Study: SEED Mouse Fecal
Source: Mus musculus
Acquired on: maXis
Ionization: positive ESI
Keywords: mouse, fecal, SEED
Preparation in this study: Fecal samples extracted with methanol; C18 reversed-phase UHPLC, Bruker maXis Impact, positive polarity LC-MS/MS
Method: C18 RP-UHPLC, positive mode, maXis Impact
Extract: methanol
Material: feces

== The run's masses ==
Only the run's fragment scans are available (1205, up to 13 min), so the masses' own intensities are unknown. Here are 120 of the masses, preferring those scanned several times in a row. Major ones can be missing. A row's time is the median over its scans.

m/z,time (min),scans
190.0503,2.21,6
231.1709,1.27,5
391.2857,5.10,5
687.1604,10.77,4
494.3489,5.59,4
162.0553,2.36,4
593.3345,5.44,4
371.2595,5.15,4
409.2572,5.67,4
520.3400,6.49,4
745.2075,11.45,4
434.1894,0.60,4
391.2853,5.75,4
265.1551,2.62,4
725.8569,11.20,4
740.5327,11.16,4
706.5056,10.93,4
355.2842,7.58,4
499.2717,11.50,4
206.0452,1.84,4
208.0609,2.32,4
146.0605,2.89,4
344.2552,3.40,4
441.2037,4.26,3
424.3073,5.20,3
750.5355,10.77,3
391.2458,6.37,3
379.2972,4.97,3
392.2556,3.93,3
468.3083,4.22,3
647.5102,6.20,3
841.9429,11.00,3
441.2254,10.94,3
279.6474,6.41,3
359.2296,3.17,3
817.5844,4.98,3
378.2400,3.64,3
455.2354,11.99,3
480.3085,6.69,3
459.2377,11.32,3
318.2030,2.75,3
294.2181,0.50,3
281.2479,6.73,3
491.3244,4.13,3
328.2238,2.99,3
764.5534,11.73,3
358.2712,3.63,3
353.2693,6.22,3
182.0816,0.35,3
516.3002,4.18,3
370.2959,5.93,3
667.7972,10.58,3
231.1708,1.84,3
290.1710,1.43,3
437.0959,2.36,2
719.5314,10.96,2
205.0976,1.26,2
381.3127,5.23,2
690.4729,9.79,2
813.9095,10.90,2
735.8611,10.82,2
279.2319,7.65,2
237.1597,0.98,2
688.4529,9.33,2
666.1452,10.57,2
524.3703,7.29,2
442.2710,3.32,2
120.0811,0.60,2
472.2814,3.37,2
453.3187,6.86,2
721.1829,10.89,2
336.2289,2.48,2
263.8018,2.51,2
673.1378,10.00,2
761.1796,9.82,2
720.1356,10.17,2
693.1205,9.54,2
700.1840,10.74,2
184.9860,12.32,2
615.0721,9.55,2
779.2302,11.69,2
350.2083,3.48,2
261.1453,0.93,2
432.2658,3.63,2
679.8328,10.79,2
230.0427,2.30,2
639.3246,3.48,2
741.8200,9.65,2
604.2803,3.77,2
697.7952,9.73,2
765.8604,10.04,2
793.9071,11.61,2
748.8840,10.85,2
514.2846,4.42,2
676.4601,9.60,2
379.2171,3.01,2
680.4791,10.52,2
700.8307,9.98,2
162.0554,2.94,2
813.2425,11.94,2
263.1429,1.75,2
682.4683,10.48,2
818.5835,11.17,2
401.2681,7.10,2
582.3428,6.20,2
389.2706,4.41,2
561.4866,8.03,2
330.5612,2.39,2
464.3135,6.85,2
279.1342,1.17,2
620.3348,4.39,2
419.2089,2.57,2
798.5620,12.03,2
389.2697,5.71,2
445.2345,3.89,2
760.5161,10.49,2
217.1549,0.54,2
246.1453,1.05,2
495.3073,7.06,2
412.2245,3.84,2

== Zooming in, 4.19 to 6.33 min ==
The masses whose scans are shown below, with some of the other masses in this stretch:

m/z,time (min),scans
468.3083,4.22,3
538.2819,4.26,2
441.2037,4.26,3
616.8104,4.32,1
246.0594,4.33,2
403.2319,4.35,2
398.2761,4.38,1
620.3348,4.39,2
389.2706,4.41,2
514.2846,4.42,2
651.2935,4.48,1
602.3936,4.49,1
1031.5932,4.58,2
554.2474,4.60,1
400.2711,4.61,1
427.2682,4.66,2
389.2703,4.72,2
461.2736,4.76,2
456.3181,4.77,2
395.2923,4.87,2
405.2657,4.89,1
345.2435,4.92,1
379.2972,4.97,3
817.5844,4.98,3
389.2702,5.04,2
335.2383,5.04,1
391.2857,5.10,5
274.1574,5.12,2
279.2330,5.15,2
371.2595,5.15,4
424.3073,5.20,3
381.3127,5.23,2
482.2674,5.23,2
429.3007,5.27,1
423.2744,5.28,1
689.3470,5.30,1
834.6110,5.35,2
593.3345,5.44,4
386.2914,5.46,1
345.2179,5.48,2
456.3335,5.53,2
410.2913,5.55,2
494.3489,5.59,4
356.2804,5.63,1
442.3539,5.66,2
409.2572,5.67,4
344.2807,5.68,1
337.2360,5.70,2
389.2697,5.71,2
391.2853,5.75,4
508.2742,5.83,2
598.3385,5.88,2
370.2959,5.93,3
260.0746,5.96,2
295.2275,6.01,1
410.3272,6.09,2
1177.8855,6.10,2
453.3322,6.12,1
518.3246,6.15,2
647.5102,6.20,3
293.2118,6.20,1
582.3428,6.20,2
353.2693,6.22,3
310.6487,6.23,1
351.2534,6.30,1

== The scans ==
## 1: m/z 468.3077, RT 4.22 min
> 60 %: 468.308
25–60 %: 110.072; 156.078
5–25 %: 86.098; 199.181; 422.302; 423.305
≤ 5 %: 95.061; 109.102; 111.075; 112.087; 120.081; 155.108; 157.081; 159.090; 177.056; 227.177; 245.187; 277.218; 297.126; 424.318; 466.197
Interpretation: Likely formula C24H41N3O6 ([M+H]+, ion C24H42N3O6+). Confidence 0.91.
Peak formulas, by exact mass:
  m/z 86.098 C5H12N+
  m/z 95.061 C5H7N2+
  m/z 109.102 C8H13+
  m/z 110.072 C5H8N3+
  m/z 112.087 C5H10N3+
  m/z 120.081 C8H10N+
  m/z 155.108 C9H15O2+
  m/z 156.078 C6H10N3O2+
  m/z 177.056 C10H9O3+
  m/z 199.181 C11H23N2O+
  m/z 227.177 C12H23N2O2+
  m/z 245.187 C12H25N2O3+
  m/z 277.218 C18H29O2+
  m/z 422.302 C23H40N3O4+
  m/z 424.318 C23H42N3O4+
  m/z 468.308 C24H42N3O6+ precursor

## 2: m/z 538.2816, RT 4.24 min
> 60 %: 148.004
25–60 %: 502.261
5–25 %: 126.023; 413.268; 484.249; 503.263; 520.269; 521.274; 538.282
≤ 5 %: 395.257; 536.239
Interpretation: [M+Na]+ of Taurocholic acid (C26H45NO7S); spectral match. CC(CCC(=O)NCCS(=O)(=O)O)C1CCC2C3C(O)CC4CC(O)CCC4(C)C3CC(O)C12C The isomer taurohyocholic acid (CC(CCC(=O)NCCS(=O)(=O)O)C1CCC2C3C(O)C(O)C4CC(O)CCC4(C)C3CCC12C) fits about as well.
Peak formulas, by exact mass:
  m/z 148.004 C2H7NNaO3S+
  m/z 413.268 C24H38NaO4+
  m/z 538.282 C26H45NNaO7S+ precursor

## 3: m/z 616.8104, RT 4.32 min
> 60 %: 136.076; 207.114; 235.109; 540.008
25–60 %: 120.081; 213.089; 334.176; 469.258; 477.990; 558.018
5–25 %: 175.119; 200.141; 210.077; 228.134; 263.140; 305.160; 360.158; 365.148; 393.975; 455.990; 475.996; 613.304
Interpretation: By mass alone: 120.081 C8H10N+. No formula scored well. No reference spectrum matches.

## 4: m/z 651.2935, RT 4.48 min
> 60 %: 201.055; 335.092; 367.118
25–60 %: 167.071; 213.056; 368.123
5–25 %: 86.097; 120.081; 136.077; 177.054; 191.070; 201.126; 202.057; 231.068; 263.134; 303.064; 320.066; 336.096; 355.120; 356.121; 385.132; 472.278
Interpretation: Tentative composition C35H43N2O10+. Confidence 0.76.
Peak formulas, by exact mass:
  m/z 86.097 C5H12N+
  m/z 120.081 C8H10N+
  m/z 136.077 C8H10NO+
  m/z 167.071 C9H11O3+
  m/z 191.070 C11H11O3+
  m/z 201.055 C12H9O3+
  m/z 213.056 C13H9O3+
  m/z 303.064 C14H11N2O6+
  m/z 335.092 C20H15O5+
  m/z 355.120 C20H19O6+
  m/z 367.118 C21H19O6+

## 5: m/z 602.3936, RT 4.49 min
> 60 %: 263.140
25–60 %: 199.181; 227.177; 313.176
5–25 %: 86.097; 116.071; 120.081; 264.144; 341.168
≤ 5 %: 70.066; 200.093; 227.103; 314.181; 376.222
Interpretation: Likely formula C32H51N5O6 ([M+H]+, ion C32H52N5O6+). Confidence 0.93.
Peak formulas, by exact mass:
  m/z 70.066 C4H8N+
  m/z 86.097 C5H12N+
  m/z 116.071 C5H10NO2+
  m/z 120.081 C8H10N+
  m/z 199.181 C11H23N2O+
  m/z 227.103 C10H15N2O4+
  m/z 227.177 C12H23N2O2+
  m/z 263.140 C14H19N2O3+
  m/z 313.176 C15H25N2O5+

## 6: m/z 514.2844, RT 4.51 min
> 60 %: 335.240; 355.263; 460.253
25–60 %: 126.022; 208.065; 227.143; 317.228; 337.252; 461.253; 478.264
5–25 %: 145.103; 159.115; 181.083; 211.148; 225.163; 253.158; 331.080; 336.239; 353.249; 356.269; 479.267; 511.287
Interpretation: Likely formula C26H43NO7S ([M+H]+, ion C26H44NO7S+). Confidence 0.75. Likely class: Steroids and steroid derivatives.
Candidates for C26H43NO7S [M+H]+, with the chance of each:
  7-oxo-taurodeoxycholate, CC(CCC(=O)NCCS(=O)(=O)O)C1CCC2C3C(=O)CC4CC(O)CCC4(C)C3CC(O)C12C (0.07)
  CC(CCC(=O)NCCS(=O)(=O)O)C1CCC23C4C(CC(O)C12C)C1(C)CCC(O)CC1CC43O (0.05)
  CC(CCC(=O)NCCS(=O)(=O)O)C1CCC2C3C(=O)C(O)C4CC(O)CCC4(C)C3CCC12C (in silico) (0.03)
  other (0.85)
Peak formulas, by exact mass:
  m/z 126.022 C2H8NO3S+
  m/z 208.065 C7H14NO4S+
  m/z 211.148 C16H19+
  m/z 227.143 C16H19O+
  m/z 317.228 C24H29+
  m/z 336.239 C16H34NO6+
  m/z 337.252 C24H33O+
  m/z 353.249 C24H33O2+
  m/z 355.263 C24H35O2+
  m/z 460.253 C26H38NO4S+
  m/z 478.264 C26H40NO5S+

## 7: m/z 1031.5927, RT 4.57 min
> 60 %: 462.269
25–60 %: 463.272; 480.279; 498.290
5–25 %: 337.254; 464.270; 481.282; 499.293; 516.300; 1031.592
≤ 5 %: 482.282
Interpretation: Ion formula C52H91N2O14S2+; adduct and structure open. Confidence 1.00. Likely class: Steroids and steroid derivatives.
Peak formulas, by exact mass:
  m/z 464.270 C22H42NO7S+
  m/z 1031.592 C52H91N2O14S2+ precursor

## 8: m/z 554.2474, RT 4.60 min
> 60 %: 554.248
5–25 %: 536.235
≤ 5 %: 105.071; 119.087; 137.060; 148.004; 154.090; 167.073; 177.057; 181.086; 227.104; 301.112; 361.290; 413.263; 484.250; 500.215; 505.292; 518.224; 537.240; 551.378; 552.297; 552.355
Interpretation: Losses from the precursor: 3 H2O to 500.215. By mass alone: 105.071 C8H9+. No formula scored well. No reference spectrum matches.

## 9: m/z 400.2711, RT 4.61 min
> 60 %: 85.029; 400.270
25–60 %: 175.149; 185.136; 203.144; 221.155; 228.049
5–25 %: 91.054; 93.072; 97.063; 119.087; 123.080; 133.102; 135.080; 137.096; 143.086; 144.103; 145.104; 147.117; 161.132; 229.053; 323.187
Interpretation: Lipid: CAR 14:2;O2 (C21H37NO6, [M+H]+).
Peak formulas, by exact mass:
  m/z 85.029 C4H5O2+
  m/z 91.054 C7H7+
  m/z 119.087 C9H11+
  m/z 123.080 C8H11O+
  m/z 133.102 C10H13+
  m/z 135.080 C9H11O+
  m/z 137.096 C9H13O+
  m/z 143.086 C11H11+
  m/z 144.103 C7H14NO2+
  m/z 147.117 C11H15+
  m/z 161.132 C12H17+
  m/z 175.149 C13H19+
  m/z 203.144 C14H19O+
  m/z 221.155 C14H21O2+
  m/z 323.187 C18H27O5+
  m/z 400.270 C21H38NO6+ precursor

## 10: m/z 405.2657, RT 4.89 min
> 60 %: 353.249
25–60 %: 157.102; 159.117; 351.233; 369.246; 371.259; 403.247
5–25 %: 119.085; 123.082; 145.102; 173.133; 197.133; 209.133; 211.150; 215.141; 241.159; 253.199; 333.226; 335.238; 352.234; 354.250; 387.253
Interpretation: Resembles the [M+H-2H2O]+ spectrum of 3alpha,6beta,7beta,12alpha-Tetrahydroxy-5beta-cholan-24-oic Acid (CC(CCC(=O)O)C1CCC2C3C(O)C(O)C4CC(O)CCC4(C)C3CC(O)C12C, m/z 389.2686); the precursor differs by +O. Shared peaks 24, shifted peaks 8. That gives C24H37O5+. The formula is firmer than the structure.
Peak formulas, by exact mass:
  m/z 119.085 C9H11+
  m/z 123.082 C8H11O+
  m/z 145.102 C11H13+
  m/z 157.102 C12H13+
  m/z 159.117 C12H15+
  m/z 173.133 C13H17+
  m/z 197.133 C15H17+
  m/z 209.133 C16H17+
  m/z 211.150 C16H19+
  m/z 241.159 C17H21O+
  m/z 351.233 C24H31O2+
  m/z 369.246 C24H33O3+
  m/z 387.253 C24H35O4+

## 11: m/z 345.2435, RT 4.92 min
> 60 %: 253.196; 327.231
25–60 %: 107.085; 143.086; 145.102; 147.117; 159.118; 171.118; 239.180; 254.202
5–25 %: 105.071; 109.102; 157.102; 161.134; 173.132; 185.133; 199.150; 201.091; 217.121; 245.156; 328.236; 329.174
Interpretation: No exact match. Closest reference: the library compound, CC(CCCC(=O)O)C1CCC2C3C(O)CC4CC(O)CCC4(C)C3CC(O)C12C ([M+H-2H2O]+ 387.2894), shifted by -42.0470 (-C3H6). (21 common, 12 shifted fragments) Ion formula C22H33O3+. Treat the relationship as a lead only.
Peak formulas, by exact mass:
  m/z 105.071 C8H9+
  m/z 107.085 C8H11+
  m/z 109.102 C8H13+
  m/z 143.086 C11H11+
  m/z 145.102 C11H13+
  m/z 147.117 C11H15+
  m/z 157.102 C12H13+
  m/z 161.134 C12H17+
  m/z 171.118 C13H15+
  m/z 185.133 C14H17+
  m/z 199.150 C15H19+
  m/z 239.180 C18H23+
  m/z 245.156 C16H21O2+
  m/z 253.196 C19H25+
  m/z 254.202 C19H26+•
  m/z 327.231 C22H31O2+

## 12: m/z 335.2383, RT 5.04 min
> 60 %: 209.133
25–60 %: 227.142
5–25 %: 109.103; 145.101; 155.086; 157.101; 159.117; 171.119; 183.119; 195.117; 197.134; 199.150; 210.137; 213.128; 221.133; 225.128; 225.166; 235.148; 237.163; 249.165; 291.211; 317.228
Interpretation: Tentative composition C24H31O+. Confidence 0.85.
Peak formulas, by exact mass:
  m/z 145.101 C11H13+
  m/z 155.086 C12H11+
  m/z 159.117 C12H15+
  m/z 195.117 C15H15+
  m/z 197.134 C15H17+
  m/z 199.150 C15H19+
  m/z 209.133 C16H17+
  m/z 213.128 C15H17O+
  m/z 221.133 C17H17+
  m/z 225.128 C16H17O+
  m/z 225.166 C17H21+
  m/z 235.148 C18H19+
  m/z 249.165 C19H21+
  m/z 291.211 C22H27+
  m/z 317.228 C24H29+

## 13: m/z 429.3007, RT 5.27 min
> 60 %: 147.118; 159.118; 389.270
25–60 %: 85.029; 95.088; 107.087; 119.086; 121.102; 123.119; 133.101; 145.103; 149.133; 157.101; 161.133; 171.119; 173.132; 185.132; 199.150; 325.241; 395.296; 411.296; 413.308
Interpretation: Ion formula C27H41O4+; adduct and structure open. This scan alone may not settle the call.

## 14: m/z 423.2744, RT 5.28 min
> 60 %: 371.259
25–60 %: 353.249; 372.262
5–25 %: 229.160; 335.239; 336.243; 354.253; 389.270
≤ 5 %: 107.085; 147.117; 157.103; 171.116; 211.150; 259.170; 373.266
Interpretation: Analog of 3alpha,6beta,7beta,12alpha-Tetrahydroxy-5beta-cholan-24-oic Acid (CC(CCC(=O)O)C1CCC2C3C(O)C(O)C4CC(O)CCC4(C)C3CC(O)C12C); mass difference -2.0157, -H2. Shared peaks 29, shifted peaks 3. Formula C24H38O6, [M+H]+. Likely change: two fewer hydrogens (one more ring or double bond). The scaffold is a hypothesis.
Peak formulas, by exact mass:
  m/z 107.085 C8H11+
  m/z 147.117 C11H15+
  m/z 211.150 C16H19+
  m/z 229.160 C16H21O+
  m/z 259.170 C17H23O2+

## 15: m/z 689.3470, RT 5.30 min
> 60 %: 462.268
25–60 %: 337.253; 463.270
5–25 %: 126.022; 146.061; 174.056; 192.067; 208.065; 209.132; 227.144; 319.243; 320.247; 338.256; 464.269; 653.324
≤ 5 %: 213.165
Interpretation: Tentative composition C36H53N2O9S+. Confidence 0.53.
Candidates for C36H52N2O9S [M+H]+, with the chance of each:
  CC(CCC(=O)NCCS(=O)(=O)O)C1CCC2C3C(O)CC4CC(OC(=O)CC5C(=O)Nc6ccccc65)CCC4(C)C3CC(O)C12C (in silico) (0.16)
  other (0.84)
Peak formulas, by exact mass:
  m/z 126.022 C2H8NO3S+
  m/z 146.061 C9H8NO+
  m/z 174.056 C10H8NO2+
  m/z 192.067 C10H10NO3+
  m/z 208.065 C7H14NO4S+
  m/z 213.165 C16H21+
  m/z 227.144 C16H19O+
  m/z 464.269 C22H42NO7S+
  m/z 653.324 C36H49N2O7S+

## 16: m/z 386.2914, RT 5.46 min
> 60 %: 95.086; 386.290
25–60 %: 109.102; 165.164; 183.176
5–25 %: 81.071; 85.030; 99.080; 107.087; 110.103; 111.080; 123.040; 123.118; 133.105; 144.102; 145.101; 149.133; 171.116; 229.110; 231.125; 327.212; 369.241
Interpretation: Likely formula C21H39NO5 ([M+H]+, ion C21H40NO5+). Confidence 0.78.
Peak formulas, by exact mass:
  m/z 81.071 C6H9+
  m/z 85.030 C4H5O2+
  m/z 95.086 C7H11+
  m/z 99.080 C6H11O+
  m/z 107.087 C8H11+
  m/z 109.102 C8H13+
  m/z 111.080 C7H11O+
  m/z 123.118 C9H15+
  m/z 144.102 C7H14NO2+
  m/z 145.101 C11H13+
  m/z 149.133 C11H17+
  m/z 165.164 C12H21+
  m/z 183.176 C12H23O+
  m/z 386.290 C21H40NO5+ precursor

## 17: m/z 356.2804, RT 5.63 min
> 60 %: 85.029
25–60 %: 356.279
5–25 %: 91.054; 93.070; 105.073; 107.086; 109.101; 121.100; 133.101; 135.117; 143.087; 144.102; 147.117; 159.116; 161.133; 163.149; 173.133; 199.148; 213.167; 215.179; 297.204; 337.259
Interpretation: Tentative composition C20H38NO4+. This scan alone may not settle the call. Confidence 0.78.
Peak formulas, by exact mass:
  m/z 85.029 C4H5O2+
  m/z 91.054 C7H7+
  m/z 93.070 C7H9+
  m/z 107.086 C8H11+
  m/z 109.101 C8H13+
  m/z 133.101 C10H13+
  m/z 135.117 C10H15+
  m/z 143.087 C11H11+
  m/z 144.102 C7H14NO2+
  m/z 147.117 C11H15+
  m/z 161.133 C12H17+
  m/z 163.149 C12H19+
  m/z 173.133 C13H17+
  m/z 356.279 C20H38NO4+ precursor

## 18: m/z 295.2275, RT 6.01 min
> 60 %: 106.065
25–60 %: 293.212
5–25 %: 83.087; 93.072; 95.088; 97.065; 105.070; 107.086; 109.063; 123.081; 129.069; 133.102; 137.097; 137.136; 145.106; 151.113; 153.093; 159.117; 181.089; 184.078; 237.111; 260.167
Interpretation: Ion formula C18H31O3+; adduct and structure open. This scan alone may not settle the call. Much of the strong signal is not assigned to this ion.

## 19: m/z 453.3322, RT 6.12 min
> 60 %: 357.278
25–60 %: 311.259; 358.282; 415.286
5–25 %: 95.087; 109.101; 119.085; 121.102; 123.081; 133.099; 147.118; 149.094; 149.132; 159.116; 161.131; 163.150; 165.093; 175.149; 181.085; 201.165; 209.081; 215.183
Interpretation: By mass alone: 149.132 C11H17+, 123.081 C8H11O+, 121.102 C9H13+, 119.085 C9H11+, 109.101 C8H13+. No formula scored well. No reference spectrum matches.

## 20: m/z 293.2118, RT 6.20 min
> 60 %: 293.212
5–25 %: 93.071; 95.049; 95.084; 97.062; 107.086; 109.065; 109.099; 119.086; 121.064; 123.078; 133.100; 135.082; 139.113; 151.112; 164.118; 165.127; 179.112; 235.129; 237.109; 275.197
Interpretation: Ion formula C18H29O3+; adduct and structure open.

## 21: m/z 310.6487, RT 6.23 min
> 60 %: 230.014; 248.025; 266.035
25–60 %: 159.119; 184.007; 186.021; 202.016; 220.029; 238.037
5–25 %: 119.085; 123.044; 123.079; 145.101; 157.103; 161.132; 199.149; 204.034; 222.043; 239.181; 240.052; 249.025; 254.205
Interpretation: No formula scored well. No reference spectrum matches.

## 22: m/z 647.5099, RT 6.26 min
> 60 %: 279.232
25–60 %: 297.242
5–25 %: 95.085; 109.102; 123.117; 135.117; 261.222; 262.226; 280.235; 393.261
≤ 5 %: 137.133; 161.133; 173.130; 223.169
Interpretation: Tentative composition C36H71O9+. Confidence 0.57.
Peak formulas, by exact mass:
  m/z 95.085 C7H11+
  m/z 109.102 C8H13+
  m/z 123.117 C9H15+
  m/z 135.117 C10H15+
  m/z 137.133 C10H17+
  m/z 161.133 C12H17+
  m/z 261.222 C18H29O+
  m/z 279.232 C18H31O2+
  m/z 297.242 C18H33O3+

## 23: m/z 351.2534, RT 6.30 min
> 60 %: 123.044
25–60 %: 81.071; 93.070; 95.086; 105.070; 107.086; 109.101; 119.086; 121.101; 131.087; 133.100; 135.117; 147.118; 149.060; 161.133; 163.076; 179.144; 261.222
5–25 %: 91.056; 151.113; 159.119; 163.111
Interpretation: Likely formula C21H34O4 ([M+H]+, ion C21H35O4+). Confidence 0.82.
Peak formulas, by exact mass:
  m/z 81.071 C6H9+
  m/z 93.070 C7H9+
  m/z 95.086 C7H11+
  m/z 105.070 C8H9+
  m/z 107.086 C8H11+
  m/z 109.101 C8H13+
  m/z 119.086 C9H11+
  m/z 121.101 C9H13+
  m/z 123.044 C7H7O2+
  m/z 131.087 C10H11+
  m/z 135.117 C10H15+
  m/z 149.060 C9H9O2+
  m/z 151.113 C10H15O+
  m/z 161.133 C12H17+
  m/z 163.076 C10H11O2+
  m/z 179.144 C12H19O+
  m/z 261.222 C18H29O+

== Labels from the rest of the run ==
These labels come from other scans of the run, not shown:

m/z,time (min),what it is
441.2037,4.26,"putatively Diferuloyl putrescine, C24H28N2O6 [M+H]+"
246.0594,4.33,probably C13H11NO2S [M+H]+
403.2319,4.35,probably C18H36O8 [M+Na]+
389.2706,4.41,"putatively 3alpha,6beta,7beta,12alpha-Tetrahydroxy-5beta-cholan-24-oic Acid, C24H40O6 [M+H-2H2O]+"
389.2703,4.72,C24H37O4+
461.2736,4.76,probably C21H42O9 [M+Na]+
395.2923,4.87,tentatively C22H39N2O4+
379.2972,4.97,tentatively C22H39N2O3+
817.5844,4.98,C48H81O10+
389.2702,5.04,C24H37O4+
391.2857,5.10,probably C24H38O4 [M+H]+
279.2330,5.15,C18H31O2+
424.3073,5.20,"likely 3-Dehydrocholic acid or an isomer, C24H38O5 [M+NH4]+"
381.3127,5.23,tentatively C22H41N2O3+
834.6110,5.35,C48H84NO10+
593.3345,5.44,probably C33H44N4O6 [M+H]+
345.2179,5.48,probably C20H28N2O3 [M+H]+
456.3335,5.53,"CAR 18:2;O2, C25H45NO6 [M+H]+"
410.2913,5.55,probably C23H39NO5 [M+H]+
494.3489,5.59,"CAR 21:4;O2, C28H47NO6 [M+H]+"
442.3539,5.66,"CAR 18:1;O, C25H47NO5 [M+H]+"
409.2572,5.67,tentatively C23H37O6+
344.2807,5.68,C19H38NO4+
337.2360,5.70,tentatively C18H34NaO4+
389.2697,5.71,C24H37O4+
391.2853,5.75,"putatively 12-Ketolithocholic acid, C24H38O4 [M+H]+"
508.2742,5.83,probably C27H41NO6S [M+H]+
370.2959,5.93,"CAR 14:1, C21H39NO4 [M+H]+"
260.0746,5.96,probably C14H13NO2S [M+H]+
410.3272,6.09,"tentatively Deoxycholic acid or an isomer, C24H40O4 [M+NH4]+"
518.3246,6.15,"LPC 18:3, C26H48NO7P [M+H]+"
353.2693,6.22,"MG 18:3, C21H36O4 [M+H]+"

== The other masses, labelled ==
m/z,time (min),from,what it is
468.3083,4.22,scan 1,probably C24H41N3O6 [M+H]+
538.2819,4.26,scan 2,"putatively Taurocholic acid or an isomer, C26H45NO7S [M+Na]+"
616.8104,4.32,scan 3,unknown
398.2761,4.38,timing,probably [M+NH4]+ of the molecule that gives 403.2319 (C18H36O8)
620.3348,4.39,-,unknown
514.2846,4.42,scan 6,probably C26H43NO7S [M+H]+
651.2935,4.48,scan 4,tentatively C35H43N2O10+
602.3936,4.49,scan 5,probably C32H51N5O6 [M+H]+
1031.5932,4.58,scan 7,C52H91N2O14S2+
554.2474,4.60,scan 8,unknown
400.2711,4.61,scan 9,"CAR 14:2;O2, C21H37NO6 [M+H]+"
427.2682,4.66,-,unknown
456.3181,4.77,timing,probably [M+NH4]+ of the molecule that gives 461.2736 (C21H42O9)
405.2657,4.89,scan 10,C24H37O5+
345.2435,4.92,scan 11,C22H33O3+
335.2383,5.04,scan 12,tentatively C24H31O+
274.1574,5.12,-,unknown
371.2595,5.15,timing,probably [M+H-2H2O]+ of the molecule that gives 424.3073 (likely 3-Dehydrocholic acid or an isomer)
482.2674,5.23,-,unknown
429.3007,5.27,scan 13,probably C27H41O4+
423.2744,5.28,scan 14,probably C24H38O6 [M+H]+
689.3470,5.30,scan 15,tentatively C36H53N2O9S+
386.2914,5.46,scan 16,probably C21H39NO5 [M+H]+
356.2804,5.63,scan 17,tentatively C20H38NO4+
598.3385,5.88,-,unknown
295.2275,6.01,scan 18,probably C18H31O3+ (the spectrum may be mixed)
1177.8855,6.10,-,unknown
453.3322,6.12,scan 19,unknown
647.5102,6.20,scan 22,tentatively C36H71O9+
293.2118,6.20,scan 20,probably C18H29O3+
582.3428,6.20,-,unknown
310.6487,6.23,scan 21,unknown
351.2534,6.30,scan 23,probably C21H34O4 [M+H]+

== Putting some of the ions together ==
- At 4.35 min, 2 masses probably come from one molecule, C18H36O8: 403.2319 [M+Na]+ and 398.2761 [M+NH4]+.
- At 4.76 min, 2 masses probably come from one molecule, C21H42O9: 461.2736 [M+Na]+ and 456.3181 [M+NH4]+.
- At 5.20 min, 2 masses probably come from one molecule, likely 3-Dehydrocholic acid or an isomer (C24H38O5): 424.3073 [M+NH4]+ and 371.2595 [M+H-2H2O]+.